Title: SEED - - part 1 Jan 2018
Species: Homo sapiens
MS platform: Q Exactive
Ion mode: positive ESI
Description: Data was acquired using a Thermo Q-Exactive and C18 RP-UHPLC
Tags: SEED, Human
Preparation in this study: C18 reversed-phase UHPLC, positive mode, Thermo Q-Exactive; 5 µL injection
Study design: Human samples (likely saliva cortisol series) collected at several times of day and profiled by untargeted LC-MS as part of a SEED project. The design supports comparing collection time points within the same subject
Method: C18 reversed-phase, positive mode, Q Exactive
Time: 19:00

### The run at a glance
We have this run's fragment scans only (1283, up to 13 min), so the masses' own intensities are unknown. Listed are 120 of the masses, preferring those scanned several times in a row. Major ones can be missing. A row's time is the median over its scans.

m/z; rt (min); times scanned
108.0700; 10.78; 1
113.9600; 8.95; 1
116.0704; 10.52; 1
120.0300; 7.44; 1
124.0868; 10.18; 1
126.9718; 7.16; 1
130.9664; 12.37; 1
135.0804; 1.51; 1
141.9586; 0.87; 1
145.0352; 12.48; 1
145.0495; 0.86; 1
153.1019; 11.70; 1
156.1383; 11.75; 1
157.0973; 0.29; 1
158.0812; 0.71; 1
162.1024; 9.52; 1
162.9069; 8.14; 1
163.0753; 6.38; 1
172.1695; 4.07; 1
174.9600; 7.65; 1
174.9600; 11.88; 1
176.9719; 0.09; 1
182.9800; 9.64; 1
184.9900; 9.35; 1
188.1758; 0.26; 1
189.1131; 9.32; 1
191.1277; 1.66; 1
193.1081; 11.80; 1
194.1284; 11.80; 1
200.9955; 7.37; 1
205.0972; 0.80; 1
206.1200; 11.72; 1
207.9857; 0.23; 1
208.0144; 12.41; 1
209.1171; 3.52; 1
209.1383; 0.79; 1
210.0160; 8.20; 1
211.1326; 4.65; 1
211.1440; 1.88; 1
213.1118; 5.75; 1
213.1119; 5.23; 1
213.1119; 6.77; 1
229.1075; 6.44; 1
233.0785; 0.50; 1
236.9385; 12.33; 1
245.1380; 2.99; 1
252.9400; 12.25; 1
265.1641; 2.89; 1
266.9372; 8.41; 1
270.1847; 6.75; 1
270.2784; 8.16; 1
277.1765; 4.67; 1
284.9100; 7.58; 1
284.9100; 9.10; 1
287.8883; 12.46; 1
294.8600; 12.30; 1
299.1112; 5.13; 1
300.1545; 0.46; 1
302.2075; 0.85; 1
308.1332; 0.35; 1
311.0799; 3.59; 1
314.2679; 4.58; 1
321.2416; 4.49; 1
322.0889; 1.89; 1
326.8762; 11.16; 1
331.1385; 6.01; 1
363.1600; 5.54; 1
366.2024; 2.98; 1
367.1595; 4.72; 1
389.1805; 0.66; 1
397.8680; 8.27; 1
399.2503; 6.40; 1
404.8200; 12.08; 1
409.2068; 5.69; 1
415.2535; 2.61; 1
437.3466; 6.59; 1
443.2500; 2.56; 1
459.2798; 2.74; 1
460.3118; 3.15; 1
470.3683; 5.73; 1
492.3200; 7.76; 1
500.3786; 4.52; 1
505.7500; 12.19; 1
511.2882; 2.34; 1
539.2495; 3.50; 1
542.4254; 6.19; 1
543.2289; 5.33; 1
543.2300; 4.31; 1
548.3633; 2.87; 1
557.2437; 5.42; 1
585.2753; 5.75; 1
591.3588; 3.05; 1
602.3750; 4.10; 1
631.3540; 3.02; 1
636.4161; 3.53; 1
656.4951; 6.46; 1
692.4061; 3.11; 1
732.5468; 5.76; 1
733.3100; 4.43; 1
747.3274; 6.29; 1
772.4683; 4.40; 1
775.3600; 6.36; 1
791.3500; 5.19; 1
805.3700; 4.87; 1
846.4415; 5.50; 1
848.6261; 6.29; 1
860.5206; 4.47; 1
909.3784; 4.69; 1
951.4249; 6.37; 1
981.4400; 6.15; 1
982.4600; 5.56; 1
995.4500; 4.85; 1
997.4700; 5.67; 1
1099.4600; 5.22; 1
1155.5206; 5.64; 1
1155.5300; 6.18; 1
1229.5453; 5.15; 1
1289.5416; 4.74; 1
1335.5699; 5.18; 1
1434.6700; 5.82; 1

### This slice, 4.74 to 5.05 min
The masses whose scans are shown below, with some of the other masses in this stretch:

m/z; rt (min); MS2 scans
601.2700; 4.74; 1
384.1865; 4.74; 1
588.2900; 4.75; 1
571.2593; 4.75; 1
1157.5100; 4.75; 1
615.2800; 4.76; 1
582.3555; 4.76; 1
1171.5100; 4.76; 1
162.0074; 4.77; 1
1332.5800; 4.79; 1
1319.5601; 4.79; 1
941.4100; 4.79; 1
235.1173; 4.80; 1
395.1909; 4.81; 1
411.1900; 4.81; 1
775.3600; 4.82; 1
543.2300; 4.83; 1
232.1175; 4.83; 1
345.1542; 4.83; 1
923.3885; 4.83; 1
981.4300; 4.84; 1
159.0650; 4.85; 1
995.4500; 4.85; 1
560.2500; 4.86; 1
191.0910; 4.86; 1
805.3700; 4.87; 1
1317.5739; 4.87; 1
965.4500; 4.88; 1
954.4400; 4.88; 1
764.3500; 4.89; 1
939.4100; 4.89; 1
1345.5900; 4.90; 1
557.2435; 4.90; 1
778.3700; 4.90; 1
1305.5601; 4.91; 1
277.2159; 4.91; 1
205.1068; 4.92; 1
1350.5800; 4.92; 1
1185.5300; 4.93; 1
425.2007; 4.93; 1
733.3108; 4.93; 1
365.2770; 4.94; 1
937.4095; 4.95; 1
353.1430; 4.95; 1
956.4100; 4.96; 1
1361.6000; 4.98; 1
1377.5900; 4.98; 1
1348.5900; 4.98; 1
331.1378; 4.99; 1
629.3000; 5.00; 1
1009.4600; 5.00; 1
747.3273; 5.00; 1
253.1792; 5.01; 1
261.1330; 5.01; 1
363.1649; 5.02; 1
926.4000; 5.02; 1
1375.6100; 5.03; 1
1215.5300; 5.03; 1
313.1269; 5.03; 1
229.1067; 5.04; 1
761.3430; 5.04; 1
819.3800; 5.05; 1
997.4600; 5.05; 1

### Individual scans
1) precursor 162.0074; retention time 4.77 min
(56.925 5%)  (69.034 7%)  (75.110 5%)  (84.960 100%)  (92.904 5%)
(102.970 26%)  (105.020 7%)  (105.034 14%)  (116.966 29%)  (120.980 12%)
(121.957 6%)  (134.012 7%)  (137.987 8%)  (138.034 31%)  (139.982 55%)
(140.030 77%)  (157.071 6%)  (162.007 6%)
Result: Likely inorganic or metal-containing ion.

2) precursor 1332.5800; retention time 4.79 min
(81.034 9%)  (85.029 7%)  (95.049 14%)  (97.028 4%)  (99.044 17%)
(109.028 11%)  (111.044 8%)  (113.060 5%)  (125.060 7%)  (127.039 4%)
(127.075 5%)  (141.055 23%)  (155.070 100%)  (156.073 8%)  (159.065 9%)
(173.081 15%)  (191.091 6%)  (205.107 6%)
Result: By mass alone: 155.070 C8H11O3+, 141.055 C7H9O3+, 127.075 C7H11O2+, 125.060 C7H9O2+, 111.044 C6H7O2+, 99.044 C5H7O2+, 95.049 C6H7O+, 85.029 C4H5O2+, 81.034 C5H5O+.

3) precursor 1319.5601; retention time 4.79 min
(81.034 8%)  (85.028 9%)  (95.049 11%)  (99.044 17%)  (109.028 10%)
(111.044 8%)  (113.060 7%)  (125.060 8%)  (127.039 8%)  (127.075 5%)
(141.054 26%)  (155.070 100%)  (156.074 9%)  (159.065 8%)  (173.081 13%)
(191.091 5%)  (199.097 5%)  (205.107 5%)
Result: By mass alone: 159.065 C7H11O4+, 155.070 C8H11O3+, 141.054 C7H9O3+, 127.039 C6H7O3+, 125.060 C7H9O2+, 113.060 C6H9O2+, 111.044 C6H7O2+, 109.028 C6H5O2+, 99.044 C5H7O2+, 95.049 C6H7O+, 85.028 C4H5O2+, 81.034 C5H5O+.

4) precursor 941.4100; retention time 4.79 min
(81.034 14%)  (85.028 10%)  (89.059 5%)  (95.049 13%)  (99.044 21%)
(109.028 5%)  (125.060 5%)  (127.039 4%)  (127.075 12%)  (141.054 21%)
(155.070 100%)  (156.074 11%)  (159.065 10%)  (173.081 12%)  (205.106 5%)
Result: By mass alone: 155.070 C8H11O3+, 127.075 C7H11O2+, 99.044 C5H7O2+, 95.049 C6H7O+, 85.028 C4H5O2+, 81.034 C5H5O+.

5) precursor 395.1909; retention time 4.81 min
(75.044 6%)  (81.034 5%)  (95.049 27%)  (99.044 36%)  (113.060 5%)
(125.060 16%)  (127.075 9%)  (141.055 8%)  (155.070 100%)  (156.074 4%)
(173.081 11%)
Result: Likely formula C17H30O10 ([M+H]+, ion C17H31O10+).
Possible structures for C17H30O10 [M+H]+ (probability): COCC1OC(OC2C3COC(O3)C(OC)C2OC)C(OC)C(OC)C1O (in silico), p=0.10 | COCC1OC(OC2C3COC(O3)C(O)C2OC)C(OC)C(OC)C1OC (in silico), p=0.03 | COCC1OC(OC2C=C(OC)C(O)OC2CO)C(OC)C(OC)C1OC, p=0.03 | COCC1OC(OC2C3COC(O3)C(OC)C2OC)C(O)C(OC)C1OC (in silico), p=0.03 | none of these, p=0.81
Peak formulas, by exact mass: 75.044: C3H7O2+ | 81.034: C5H5O+ | 95.049: C6H7O+ | 99.044: C5H7O2+ | 113.060: C6H9O2+ | 125.060: C7H9O2+ | 127.075: C7H11O2+ | 141.055: C7H9O3+ | 155.070: C8H11O3+ | 173.081: C8H13O4+

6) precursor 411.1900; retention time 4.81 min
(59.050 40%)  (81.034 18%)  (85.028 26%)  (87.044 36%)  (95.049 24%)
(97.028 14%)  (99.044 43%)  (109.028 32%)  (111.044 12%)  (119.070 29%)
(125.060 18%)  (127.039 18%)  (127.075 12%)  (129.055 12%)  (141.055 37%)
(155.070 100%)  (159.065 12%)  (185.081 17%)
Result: By mass alone: 159.065 C7H11O4+, 155.070 C8H11O3+, 141.055 C7H9O3+, 129.055 C6H9O3+, 127.075 C7H11O2+, 127.039 C6H7O3+, 125.060 C7H9O2+, 119.070 C5H11O3+, 111.044 C6H7O2+, 109.028 C6H5O2+, 99.044 C5H7O2+, 97.028 C5H5O2+, 95.049 C6H7O+, 87.044 C4H7O2+, 85.028 C4H5O2+, 81.034 C5H5O+, 59.050 C3H7O+. Ranked ion formulas (unconfirmed): C23H27N2O5+, score 0.12.

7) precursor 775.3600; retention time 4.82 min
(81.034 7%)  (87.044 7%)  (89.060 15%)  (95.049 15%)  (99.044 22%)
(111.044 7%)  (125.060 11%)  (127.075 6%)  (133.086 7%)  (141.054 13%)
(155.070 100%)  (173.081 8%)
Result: By mass alone: 155.070 C8H11O3+, 133.086 C6H13O3+, 125.060 C7H9O2+, 111.044 C6H7O2+, 99.044 C5H7O2+, 95.049 C6H7O+, 89.060 C4H9O2+, 87.044 C4H7O2+, 81.034 C5H5O+.

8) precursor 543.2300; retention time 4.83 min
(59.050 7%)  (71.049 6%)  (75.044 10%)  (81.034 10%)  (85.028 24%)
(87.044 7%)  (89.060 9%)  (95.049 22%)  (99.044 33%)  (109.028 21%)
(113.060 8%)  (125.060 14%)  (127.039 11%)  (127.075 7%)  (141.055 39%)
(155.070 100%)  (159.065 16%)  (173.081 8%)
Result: By mass alone: 155.070 C8H11O3+, 141.055 C7H9O3+, 127.075 C7H11O2+, 125.060 C7H9O2+, 113.060 C6H9O2+, 109.028 C6H5O2+, 99.044 C5H7O2+, 95.049 C6H7O+, 89.060 C4H9O2+, 87.044 C4H7O2+, 85.028 C4H5O2+, 81.034 C5H5O+, 75.044 C3H7O2+, 71.049 C4H7O+, 59.050 C3H7O+.

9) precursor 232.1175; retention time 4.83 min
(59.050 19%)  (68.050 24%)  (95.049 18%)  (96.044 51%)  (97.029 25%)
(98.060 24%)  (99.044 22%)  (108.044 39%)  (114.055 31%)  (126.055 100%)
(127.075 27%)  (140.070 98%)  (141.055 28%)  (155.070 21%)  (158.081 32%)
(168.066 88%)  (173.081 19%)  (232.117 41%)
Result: Best ion formula, uncertain: C10H18NO5+.
Peak formulas, by exact mass: 59.050: C3H7O+ (C7H11NO4 lost) | 68.050: C4H6N+ (C6H12O5 lost) | 95.049: C6H7O+ (C4H11NO4 lost) | 96.044: C5H6NO+ (C5H12O4 lost) | 97.029: C5H5O2+ (C5H13NO3 lost) | 98.060: C5H8NO+ (C5H10O4 lost) | 99.044: C5H7O2+ (C5H11NO3 lost) | 108.044: C6H6NO+ | 114.055: C5H8NO2+ (C5H10O3 lost) | 126.055: C6H8NO2+ (C4H10O3 lost) | 127.075: C7H11O2+ (C3H7NO3 lost) | 140.070: C7H10NO2+ (C3H8O3 lost) | 141.055: C7H9O3+ (C3H9NO2 lost) | 155.070: C8H11O3+ (C2H7NO2 lost) | 158.081: C7H12NO3+ (C3H6O2 lost) | 168.066: C8H10NO3+ | 173.081: C8H13O4+ (C2H5NO lost) | 232.117: precursor

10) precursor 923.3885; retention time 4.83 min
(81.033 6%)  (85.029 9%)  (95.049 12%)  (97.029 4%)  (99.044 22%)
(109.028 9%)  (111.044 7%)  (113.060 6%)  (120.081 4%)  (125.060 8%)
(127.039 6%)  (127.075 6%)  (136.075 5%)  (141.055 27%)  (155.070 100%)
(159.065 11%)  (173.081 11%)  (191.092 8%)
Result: By mass alone: 155.070 C8H11O3+, 141.055 C7H9O3+, 127.075 C7H11O2+, 125.060 C7H9O2+, 113.060 C6H9O2+, 111.044 C6H7O2+, 109.028 C6H5O2+, 99.044 C5H7O2+, 95.049 C6H7O+, 85.029 C4H5O2+, 81.033 C5H5O+.

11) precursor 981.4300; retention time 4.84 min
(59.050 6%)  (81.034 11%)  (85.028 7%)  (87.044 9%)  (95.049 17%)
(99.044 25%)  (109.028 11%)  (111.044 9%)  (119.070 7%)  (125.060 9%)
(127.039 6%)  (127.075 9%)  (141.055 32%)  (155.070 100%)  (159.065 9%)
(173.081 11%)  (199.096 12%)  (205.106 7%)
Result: By mass alone: 155.070 C8H11O3+, 141.055 C7H9O3+, 127.075 C7H11O2+, 127.039 C6H7O3+, 125.060 C7H9O2+, 119.070 C5H11O3+, 111.044 C6H7O2+, 109.028 C6H5O2+, 99.044 C5H7O2+, 87.044 C4H7O2+, 85.028 C4H5O2+, 81.034 C5H5O+, 59.050 C3H7O+.

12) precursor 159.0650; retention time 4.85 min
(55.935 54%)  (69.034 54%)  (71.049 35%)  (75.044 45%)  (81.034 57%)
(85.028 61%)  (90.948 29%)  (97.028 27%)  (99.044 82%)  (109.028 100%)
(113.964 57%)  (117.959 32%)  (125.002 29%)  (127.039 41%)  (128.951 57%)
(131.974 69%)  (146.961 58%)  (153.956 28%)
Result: Best ion formula, uncertain: C7H11O4+.
Possible structures for C7H12O5 [M+H-H2O]+ (probability): 4-methoxy-6,8-dioxabicyclo[3.2.1]octane-2,3-diol, COC1C2OCC(O2)C(O)C1O, p=0.18 | 3-methoxy-6,8-dioxabicyclo[3.2.1]octane-2,4-diol, COC1C(O)C2COC(O2)C1O, p=0.04 | none of these, p=0.78
Peak formulas, by exact mass: 69.034: C4H5O+ (C3H6O3 lost) | 71.049: C4H7O+ (C3H4O3 lost) | 75.044: C3H7O2+ (C4H4O2 lost) | 81.034: C5H5O+ (C2H6O3 lost) | 85.028: C4H5O2+ (C3H6O2 lost) | 97.028: C5H5O2+ (C2H6O2 lost) | 99.044: C5H7O2+ (C2H4O2 lost) | 109.028: C6H5O2+ | 127.039: C6H7O3+ (CH4O lost)

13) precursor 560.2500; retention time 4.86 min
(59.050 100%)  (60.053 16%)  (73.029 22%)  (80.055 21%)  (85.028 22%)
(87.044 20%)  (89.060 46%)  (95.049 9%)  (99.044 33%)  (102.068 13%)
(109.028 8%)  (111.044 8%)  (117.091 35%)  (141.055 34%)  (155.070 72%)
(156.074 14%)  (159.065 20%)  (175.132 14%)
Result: By mass alone: 155.070 C8H11O3+, 141.055 C7H9O3+, 117.091 C6H13O2+, 111.044 C6H7O2+, 109.028 C6H5O2+, 99.044 C5H7O2+, 95.049 C6H7O+, 89.060 C4H9O2+, 87.044 C4H7O2+, 85.028 C4H5O2+, 73.029 C3H5O2+, 59.050 C3H7O+. Possible markers: 89.060 (polyethylene glycol unit). Ranked ion formulas (unconfirmed): C29H38NO10+, score 0.24.

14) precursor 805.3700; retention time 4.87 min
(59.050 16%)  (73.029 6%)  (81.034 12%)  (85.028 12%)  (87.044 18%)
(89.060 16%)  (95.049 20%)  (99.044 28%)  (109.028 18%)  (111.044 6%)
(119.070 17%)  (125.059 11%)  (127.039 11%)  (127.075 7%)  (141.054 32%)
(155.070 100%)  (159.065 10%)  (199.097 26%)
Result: By mass alone: 155.070 C8H11O3+, 119.070 C5H11O3+, 111.044 C6H7O2+, 109.028 C6H5O2+, 99.044 C5H7O2+, 95.049 C6H7O+, 89.060 C4H9O2+, 87.044 C4H7O2+, 85.028 C4H5O2+, 81.034 C5H5O+, 73.029 C3H5O2+, 59.050 C3H7O+. Possible markers: 89.060 (polyethylene glycol unit).

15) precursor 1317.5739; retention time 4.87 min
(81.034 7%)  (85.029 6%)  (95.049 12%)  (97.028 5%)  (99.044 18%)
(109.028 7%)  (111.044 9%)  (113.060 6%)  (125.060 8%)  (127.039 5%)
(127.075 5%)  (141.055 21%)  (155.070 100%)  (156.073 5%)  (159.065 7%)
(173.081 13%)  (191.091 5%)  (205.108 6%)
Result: By mass alone: 155.070 C8H11O3+, 141.055 C7H9O3+, 125.060 C7H9O2+, 113.060 C6H9O2+, 111.044 C6H7O2+, 109.028 C6H5O2+, 99.044 C5H7O2+, 95.049 C6H7O+, 85.029 C4H5O2+, 81.034 C5H5O+.

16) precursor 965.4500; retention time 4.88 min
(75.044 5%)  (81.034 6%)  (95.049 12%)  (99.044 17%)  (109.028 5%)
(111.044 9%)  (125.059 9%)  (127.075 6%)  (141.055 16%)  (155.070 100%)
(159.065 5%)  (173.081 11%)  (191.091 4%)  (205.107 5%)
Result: By mass alone: 155.070 C8H11O3+, 141.055 C7H9O3+, 127.075 C7H11O2+, 111.044 C6H7O2+, 99.044 C5H7O2+, 95.049 C6H7O+, 81.034 C5H5O+, 75.044 C3H7O2+.

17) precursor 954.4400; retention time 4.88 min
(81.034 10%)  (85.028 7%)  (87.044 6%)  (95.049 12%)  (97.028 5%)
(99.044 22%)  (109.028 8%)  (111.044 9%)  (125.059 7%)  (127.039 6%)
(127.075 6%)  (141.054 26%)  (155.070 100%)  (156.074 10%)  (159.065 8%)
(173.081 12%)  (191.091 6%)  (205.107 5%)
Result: By mass alone: 155.070 C8H11O3+, 127.075 C7H11O2+, 127.039 C6H7O3+, 109.028 C6H5O2+, 99.044 C5H7O2+, 97.028 C5H5O2+, 95.049 C6H7O+, 87.044 C4H7O2+, 85.028 C4H5O2+, 81.034 C5H5O+.

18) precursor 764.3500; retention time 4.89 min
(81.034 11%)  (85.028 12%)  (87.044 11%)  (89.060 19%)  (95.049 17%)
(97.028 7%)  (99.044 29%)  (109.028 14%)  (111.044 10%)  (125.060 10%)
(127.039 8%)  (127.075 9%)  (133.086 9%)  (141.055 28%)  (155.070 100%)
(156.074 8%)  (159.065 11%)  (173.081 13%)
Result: Likely formula C31H54O20 ([M+NH4]+, ion C31H58NO20+).
Peak formulas, by exact mass: 81.034: C5H5O+ | 85.028: C4H5O2+ | 87.044: C4H7O2+ | 89.060: C4H9O2+ | 95.049: C6H7O+ | 97.028: C5H5O2+ | 99.044: C5H7O2+ | 109.028: C6H5O2+ | 111.044: C6H7O2+ | 125.060: C7H9O2+ | 127.039: C6H7O3+ | 127.075: C7H11O2+ | 133.086: C6H13O3+ | 141.055: C7H9O3+ | 155.070: C8H11O3+ | 159.065: C7H11O4+ | 173.081: C8H13O4+

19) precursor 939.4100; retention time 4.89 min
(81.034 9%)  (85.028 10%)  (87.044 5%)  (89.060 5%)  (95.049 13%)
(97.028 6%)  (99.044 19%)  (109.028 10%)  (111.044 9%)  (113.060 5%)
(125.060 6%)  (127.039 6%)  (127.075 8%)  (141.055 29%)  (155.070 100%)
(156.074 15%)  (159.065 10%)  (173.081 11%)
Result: By mass alone: 155.070 C8H11O3+, 141.055 C7H9O3+, 127.075 C7H11O2+, 127.039 C6H7O3+, 125.060 C7H9O2+, 111.044 C6H7O2+, 109.028 C6H5O2+, 99.044 C5H7O2+, 97.028 C5H5O2+, 95.049 C6H7O+, 87.044 C4H7O2+, 85.028 C4H5O2+, 81.034 C5H5O+.

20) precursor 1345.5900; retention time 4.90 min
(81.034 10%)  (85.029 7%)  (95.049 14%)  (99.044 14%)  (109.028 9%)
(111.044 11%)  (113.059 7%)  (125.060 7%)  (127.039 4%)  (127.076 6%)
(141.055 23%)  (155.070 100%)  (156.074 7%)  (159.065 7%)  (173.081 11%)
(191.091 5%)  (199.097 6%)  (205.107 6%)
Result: By mass alone: 155.070 C8H11O3+, 141.055 C7H9O3+, 127.076 C7H11O2+, 125.060 C7H9O2+, 111.044 C6H7O2+, 109.028 C6H5O2+, 99.044 C5H7O2+, 95.049 C6H7O+, 85.029 C4H5O2+, 81.034 C5H5O+.

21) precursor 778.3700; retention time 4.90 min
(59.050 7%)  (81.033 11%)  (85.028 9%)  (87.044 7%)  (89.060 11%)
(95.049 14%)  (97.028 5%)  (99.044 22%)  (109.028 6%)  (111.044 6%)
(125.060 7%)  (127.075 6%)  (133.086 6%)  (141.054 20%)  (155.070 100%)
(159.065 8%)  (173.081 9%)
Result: Best ion formula, uncertain: C32H60NO20+.
Peak formulas, by exact mass: 59.050: C3H7O+ | 81.033: C5H5O+ | 85.028: C4H5O2+ | 87.044: C4H7O2+ | 89.060: C4H9O2+ | 95.049: C6H7O+ | 97.028: C5H5O2+ | 99.044: C5H7O2+ | 109.028: C6H5O2+ | 111.044: C6H7O2+ | 125.060: C7H9O2+ | 127.075: C7H11O2+ | 133.086: C6H13O3+ | 141.054: C7H9O3+ | 155.070: C8H11O3+ | 159.065: C7H11O4+ | 173.081: C8H13O4+

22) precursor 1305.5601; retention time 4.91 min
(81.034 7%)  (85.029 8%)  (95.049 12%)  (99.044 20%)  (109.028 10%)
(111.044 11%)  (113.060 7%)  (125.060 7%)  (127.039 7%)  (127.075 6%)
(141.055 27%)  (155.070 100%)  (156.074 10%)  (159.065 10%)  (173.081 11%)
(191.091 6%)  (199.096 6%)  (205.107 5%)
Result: By mass alone: 155.070 C8H11O3+, 141.055 C7H9O3+, 127.039 C6H7O3+, 125.060 C7H9O2+, 111.044 C6H7O2+, 109.028 C6H5O2+, 99.044 C5H7O2+, 95.049 C6H7O+, 85.029 C4H5O2+, 81.034 C5H5O+.

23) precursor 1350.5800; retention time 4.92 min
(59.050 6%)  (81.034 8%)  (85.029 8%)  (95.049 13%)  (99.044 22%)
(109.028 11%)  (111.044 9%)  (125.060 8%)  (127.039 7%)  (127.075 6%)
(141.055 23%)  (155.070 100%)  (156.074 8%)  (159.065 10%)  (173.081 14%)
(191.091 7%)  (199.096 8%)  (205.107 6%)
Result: By mass alone: 155.070 C8H11O3+, 141.055 C7H9O3+, 127.075 C7H11O2+, 127.039 C6H7O3+, 125.060 C7H9O2+, 111.044 C6H7O2+, 109.028 C6H5O2+, 99.044 C5H7O2+, 95.049 C6H7O+, 85.029 C4H5O2+, 81.034 C5H5O+, 59.050 C3H7O+.

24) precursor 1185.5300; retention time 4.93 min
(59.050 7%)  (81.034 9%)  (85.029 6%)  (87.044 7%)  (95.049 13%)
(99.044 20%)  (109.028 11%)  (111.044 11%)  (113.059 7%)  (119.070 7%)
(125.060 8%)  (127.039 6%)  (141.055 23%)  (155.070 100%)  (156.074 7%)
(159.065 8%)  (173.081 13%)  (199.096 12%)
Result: By mass alone: 155.070 C8H11O3+, 141.055 C7H9O3+, 127.039 C6H7O3+, 125.060 C7H9O2+, 119.070 C5H11O3+, 109.028 C6H5O2+, 99.044 C5H7O2+, 95.049 C6H7O+, 87.044 C4H7O2+, 85.029 C4H5O2+, 81.034 C5H5O+, 59.050 C3H7O+.

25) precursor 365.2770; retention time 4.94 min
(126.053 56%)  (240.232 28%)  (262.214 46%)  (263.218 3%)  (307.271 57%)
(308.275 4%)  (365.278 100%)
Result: [M+Na]+ of C19H38N2O3: Lauramidopropyl betaine, CCCCCCCCCCCC(=O)NCCC[N+](C)(C)CC(=O)[O-], or an isomer much like it. Likely class: Carboxylic acids and derivatives.
Peak formulas, by exact mass: 126.053: C4H9NNaO2+ | 240.232: C15H30NO+ (C4H8NNaO2 lost) | 262.214: C15H29NNaO+ (C4H9NO2 lost) | 307.271: C17H36N2NaO+ (C2H2O2 lost) | 365.278: precursor

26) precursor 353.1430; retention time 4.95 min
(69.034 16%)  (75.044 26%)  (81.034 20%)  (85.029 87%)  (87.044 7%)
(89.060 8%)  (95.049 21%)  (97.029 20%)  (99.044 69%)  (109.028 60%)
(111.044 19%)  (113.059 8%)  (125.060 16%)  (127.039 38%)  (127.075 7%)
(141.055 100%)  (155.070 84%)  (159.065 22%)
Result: The ion is C14H25O10+.
Peak formulas, by exact mass: 69.034: C4H5O+ | 75.044: C3H7O2+ | 81.034: C5H5O+ | 85.029: C4H5O2+ | 87.044: C4H7O2+ | 89.060: C4H9O2+ | 95.049: C6H7O+ | 97.029: C5H5O2+ | 99.044: C5H7O2+ | 109.028: C6H5O2+ | 111.044: C6H7O2+ | 113.059: C6H9O2+ | 125.060: C7H9O2+ | 127.039: C6H7O3+ | 127.075: C7H11O2+ | 141.055: C7H9O3+ | 155.070: C8H11O3+ (C6H14O7 lost) | 159.065: C7H11O4+ (C7H14O6 lost)

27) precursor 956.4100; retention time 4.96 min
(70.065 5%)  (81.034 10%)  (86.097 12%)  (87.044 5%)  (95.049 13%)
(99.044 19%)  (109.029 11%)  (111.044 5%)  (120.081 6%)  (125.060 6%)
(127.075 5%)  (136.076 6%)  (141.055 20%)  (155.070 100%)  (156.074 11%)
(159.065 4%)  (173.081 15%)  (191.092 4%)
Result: By mass alone: 155.070 C8H11O3+, 141.055 C7H9O3+, 136.076 C8H10NO+, 125.060 C7H9O2+, 120.081 C8H10N+, 111.044 C6H7O2+, 109.029 C6H5O2+, 99.044 C5H7O2+, 95.049 C6H7O+, 86.097 C5H12N+, 81.034 C5H5O+.

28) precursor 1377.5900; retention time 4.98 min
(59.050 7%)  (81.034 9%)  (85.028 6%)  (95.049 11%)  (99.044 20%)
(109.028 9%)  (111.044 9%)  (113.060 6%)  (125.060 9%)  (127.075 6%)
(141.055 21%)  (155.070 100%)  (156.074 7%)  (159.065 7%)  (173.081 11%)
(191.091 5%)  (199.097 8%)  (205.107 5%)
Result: By mass alone: 159.065 C7H11O4+, 155.070 C8H11O3+, 141.055 C7H9O3+, 125.060 C7H9O2+, 113.060 C6H9O2+, 111.044 C6H7O2+, 109.028 C6H5O2+, 99.044 C5H7O2+, 95.049 C6H7O+, 85.028 C4H5O2+, 81.034 C5H5O+, 59.050 C3H7O+.

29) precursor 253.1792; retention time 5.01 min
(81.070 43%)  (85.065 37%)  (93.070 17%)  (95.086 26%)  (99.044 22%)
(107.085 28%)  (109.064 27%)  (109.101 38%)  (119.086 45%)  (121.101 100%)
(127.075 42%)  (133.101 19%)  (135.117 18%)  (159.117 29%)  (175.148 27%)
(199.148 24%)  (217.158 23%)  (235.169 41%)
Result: Likely formula C15H24O3 ([M+H]+, ion C15H25O3+).
Possible structures for C15H24O3 [M+H]+ (probability): tricinonoic acid, C=C(C=CC(CCC(C)=O)C(C)C)CCC(=O)O, p=0.15 | 7-methylidene-10-oxo-4-propan-2-ylundec-5-enoic acid, C=C(C=CC(CCC(=O)O)C(C)C)CCC(C)=O, p=0.08 | none of these, p=0.77
Peak formulas, by exact mass: 81.070: C6H9+ (C9H16O3 lost) | 85.065: C5H9O+ (C10H16O2 lost) | 93.070: C7H9+ (C8H16O3 lost) | 95.086: C7H11+ (C8H14O3 lost) | 99.044: C5H7O2+ (C10H18O lost) | 107.085: C8H11+ (C7H14O3 lost) | 109.064: C7H9O+ (C8H16O2 lost) | 109.101: C8H13+ (C7H12O3 lost) | 119.086: C9H11+ (C6H14O3 lost) | 121.101: C9H13+ (C6H12O3 lost) | 127.075: C7H11O2+ (C8H14O lost) | 133.101: C10H13+ (C5H12O3 lost) | 135.117: C10H15+ (C5H10O3 lost) | 159.117: C12H15+ | 175.148: C13H19+ (C2H6O3 lost) | 199.148: C15H19+ (3 H2O lost) | 217.158: C15H21O+ (2 H2O lost) | 235.169: C15H23O2+ (H2O lost)

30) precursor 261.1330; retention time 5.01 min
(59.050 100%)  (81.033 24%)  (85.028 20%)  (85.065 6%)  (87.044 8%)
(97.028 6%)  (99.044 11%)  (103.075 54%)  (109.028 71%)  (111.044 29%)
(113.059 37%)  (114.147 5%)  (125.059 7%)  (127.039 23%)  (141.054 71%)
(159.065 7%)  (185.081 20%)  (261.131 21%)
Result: Best ion formula, uncertain: C12H21O6+.
Peak formulas, by exact mass: 59.050: C3H7O+ | 81.033: C5H5O+ (C7H16O5 lost) | 85.028: C4H5O2+ (C8H16O4 lost) | 85.065: C5H9O+ (C7H12O5 lost) | 87.044: C4H7O2+ (C8H14O4 lost) | 97.028: C5H5O2+ (C7H16O4 lost) | 99.044: C5H7O2+ (C7H14O4 lost) | 103.075: C5H11O2+ (C7H10O4 lost) | 109.028: C6H5O2+ | 111.044: C6H7O2+ (C6H14O4 lost) | 113.059: C6H9O2+ (C6H12O4 lost) | 125.059: C7H9O2+ (C5H12O4 lost) | 127.039: C6H7O3+ (C6H14O3 lost) | 141.054: C7H9O3+ (C5H12O3 lost) | 159.065: C7H11O4+ (C5H10O2 lost) | 185.081: C9H13O4+ (C3H8O2 lost) | 261.131: precursor

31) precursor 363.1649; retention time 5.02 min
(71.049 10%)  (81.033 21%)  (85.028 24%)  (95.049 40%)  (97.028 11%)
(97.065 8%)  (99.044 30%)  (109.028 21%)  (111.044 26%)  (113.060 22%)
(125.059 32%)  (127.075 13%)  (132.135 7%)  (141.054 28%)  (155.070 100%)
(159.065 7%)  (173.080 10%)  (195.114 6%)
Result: The ion is C16H27O9+.
Peak formulas, by exact mass: 71.049: C4H7O+ | 81.033: C5H5O+ | 85.028: C4H5O2+ | 95.049: C6H7O+ | 97.028: C5H5O2+ | 97.065: C6H9O+ | 99.044: C5H7O2+ | 109.028: C6H5O2+ | 111.044: C6H7O2+ | 113.060: C6H9O2+ | 125.059: C7H9O2+ | 127.075: C7H11O2+ | 141.054: C7H9O3+ | 155.070: C8H11O3+ | 159.065: C7H11O4+ | 173.080: C8H13O4+ (C8H14O5 lost)

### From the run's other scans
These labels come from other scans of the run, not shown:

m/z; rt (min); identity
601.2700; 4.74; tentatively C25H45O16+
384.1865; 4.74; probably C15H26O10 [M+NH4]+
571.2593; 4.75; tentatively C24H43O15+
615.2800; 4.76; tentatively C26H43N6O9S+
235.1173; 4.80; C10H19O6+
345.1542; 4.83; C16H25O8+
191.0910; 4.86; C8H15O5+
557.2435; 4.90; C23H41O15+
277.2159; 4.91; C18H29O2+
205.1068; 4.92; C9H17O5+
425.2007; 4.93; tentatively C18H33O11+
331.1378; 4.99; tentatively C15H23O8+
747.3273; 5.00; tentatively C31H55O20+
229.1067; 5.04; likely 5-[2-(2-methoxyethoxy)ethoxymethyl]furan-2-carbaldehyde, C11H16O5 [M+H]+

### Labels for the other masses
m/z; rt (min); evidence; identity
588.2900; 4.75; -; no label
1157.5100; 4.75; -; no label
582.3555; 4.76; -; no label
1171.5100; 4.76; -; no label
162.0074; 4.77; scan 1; probably an inorganic or metal-containing ion
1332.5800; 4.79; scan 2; no label
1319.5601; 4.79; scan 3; no label
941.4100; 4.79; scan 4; no label
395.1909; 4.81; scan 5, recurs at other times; probably C17H30O10 [M+H]+ (perhaps background, or a peak's tail)
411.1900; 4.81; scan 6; no label
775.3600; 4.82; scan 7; no label
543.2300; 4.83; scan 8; no label
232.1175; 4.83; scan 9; tentatively C10H18NO5+
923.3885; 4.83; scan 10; no label
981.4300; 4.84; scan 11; no label
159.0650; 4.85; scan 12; tentatively C7H11O4+
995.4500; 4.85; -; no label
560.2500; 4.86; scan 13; no label
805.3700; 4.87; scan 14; no label
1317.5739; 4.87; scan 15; no label
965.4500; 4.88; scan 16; no label
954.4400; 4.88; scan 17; no label
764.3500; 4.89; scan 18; probably C31H54O20 [M+NH4]+
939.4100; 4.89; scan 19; no label
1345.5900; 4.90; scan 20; no label
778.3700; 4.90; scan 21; tentatively C32H60NO20+
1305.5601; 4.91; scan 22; no label
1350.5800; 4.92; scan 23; no label
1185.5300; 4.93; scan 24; no label
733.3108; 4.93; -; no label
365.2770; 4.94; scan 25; Lauramidopropyl betaine or an isomer, C19H38N2O3 [M+Na]+, usually a lab contaminant
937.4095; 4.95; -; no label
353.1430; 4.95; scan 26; C14H25O10+
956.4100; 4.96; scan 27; no label
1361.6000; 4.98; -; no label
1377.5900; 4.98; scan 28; no label
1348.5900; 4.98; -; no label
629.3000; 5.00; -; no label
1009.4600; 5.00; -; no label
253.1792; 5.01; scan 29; probably C15H24O3 [M+H]+
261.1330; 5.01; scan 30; tentatively C12H21O6+
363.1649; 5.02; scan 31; C16H27O9+
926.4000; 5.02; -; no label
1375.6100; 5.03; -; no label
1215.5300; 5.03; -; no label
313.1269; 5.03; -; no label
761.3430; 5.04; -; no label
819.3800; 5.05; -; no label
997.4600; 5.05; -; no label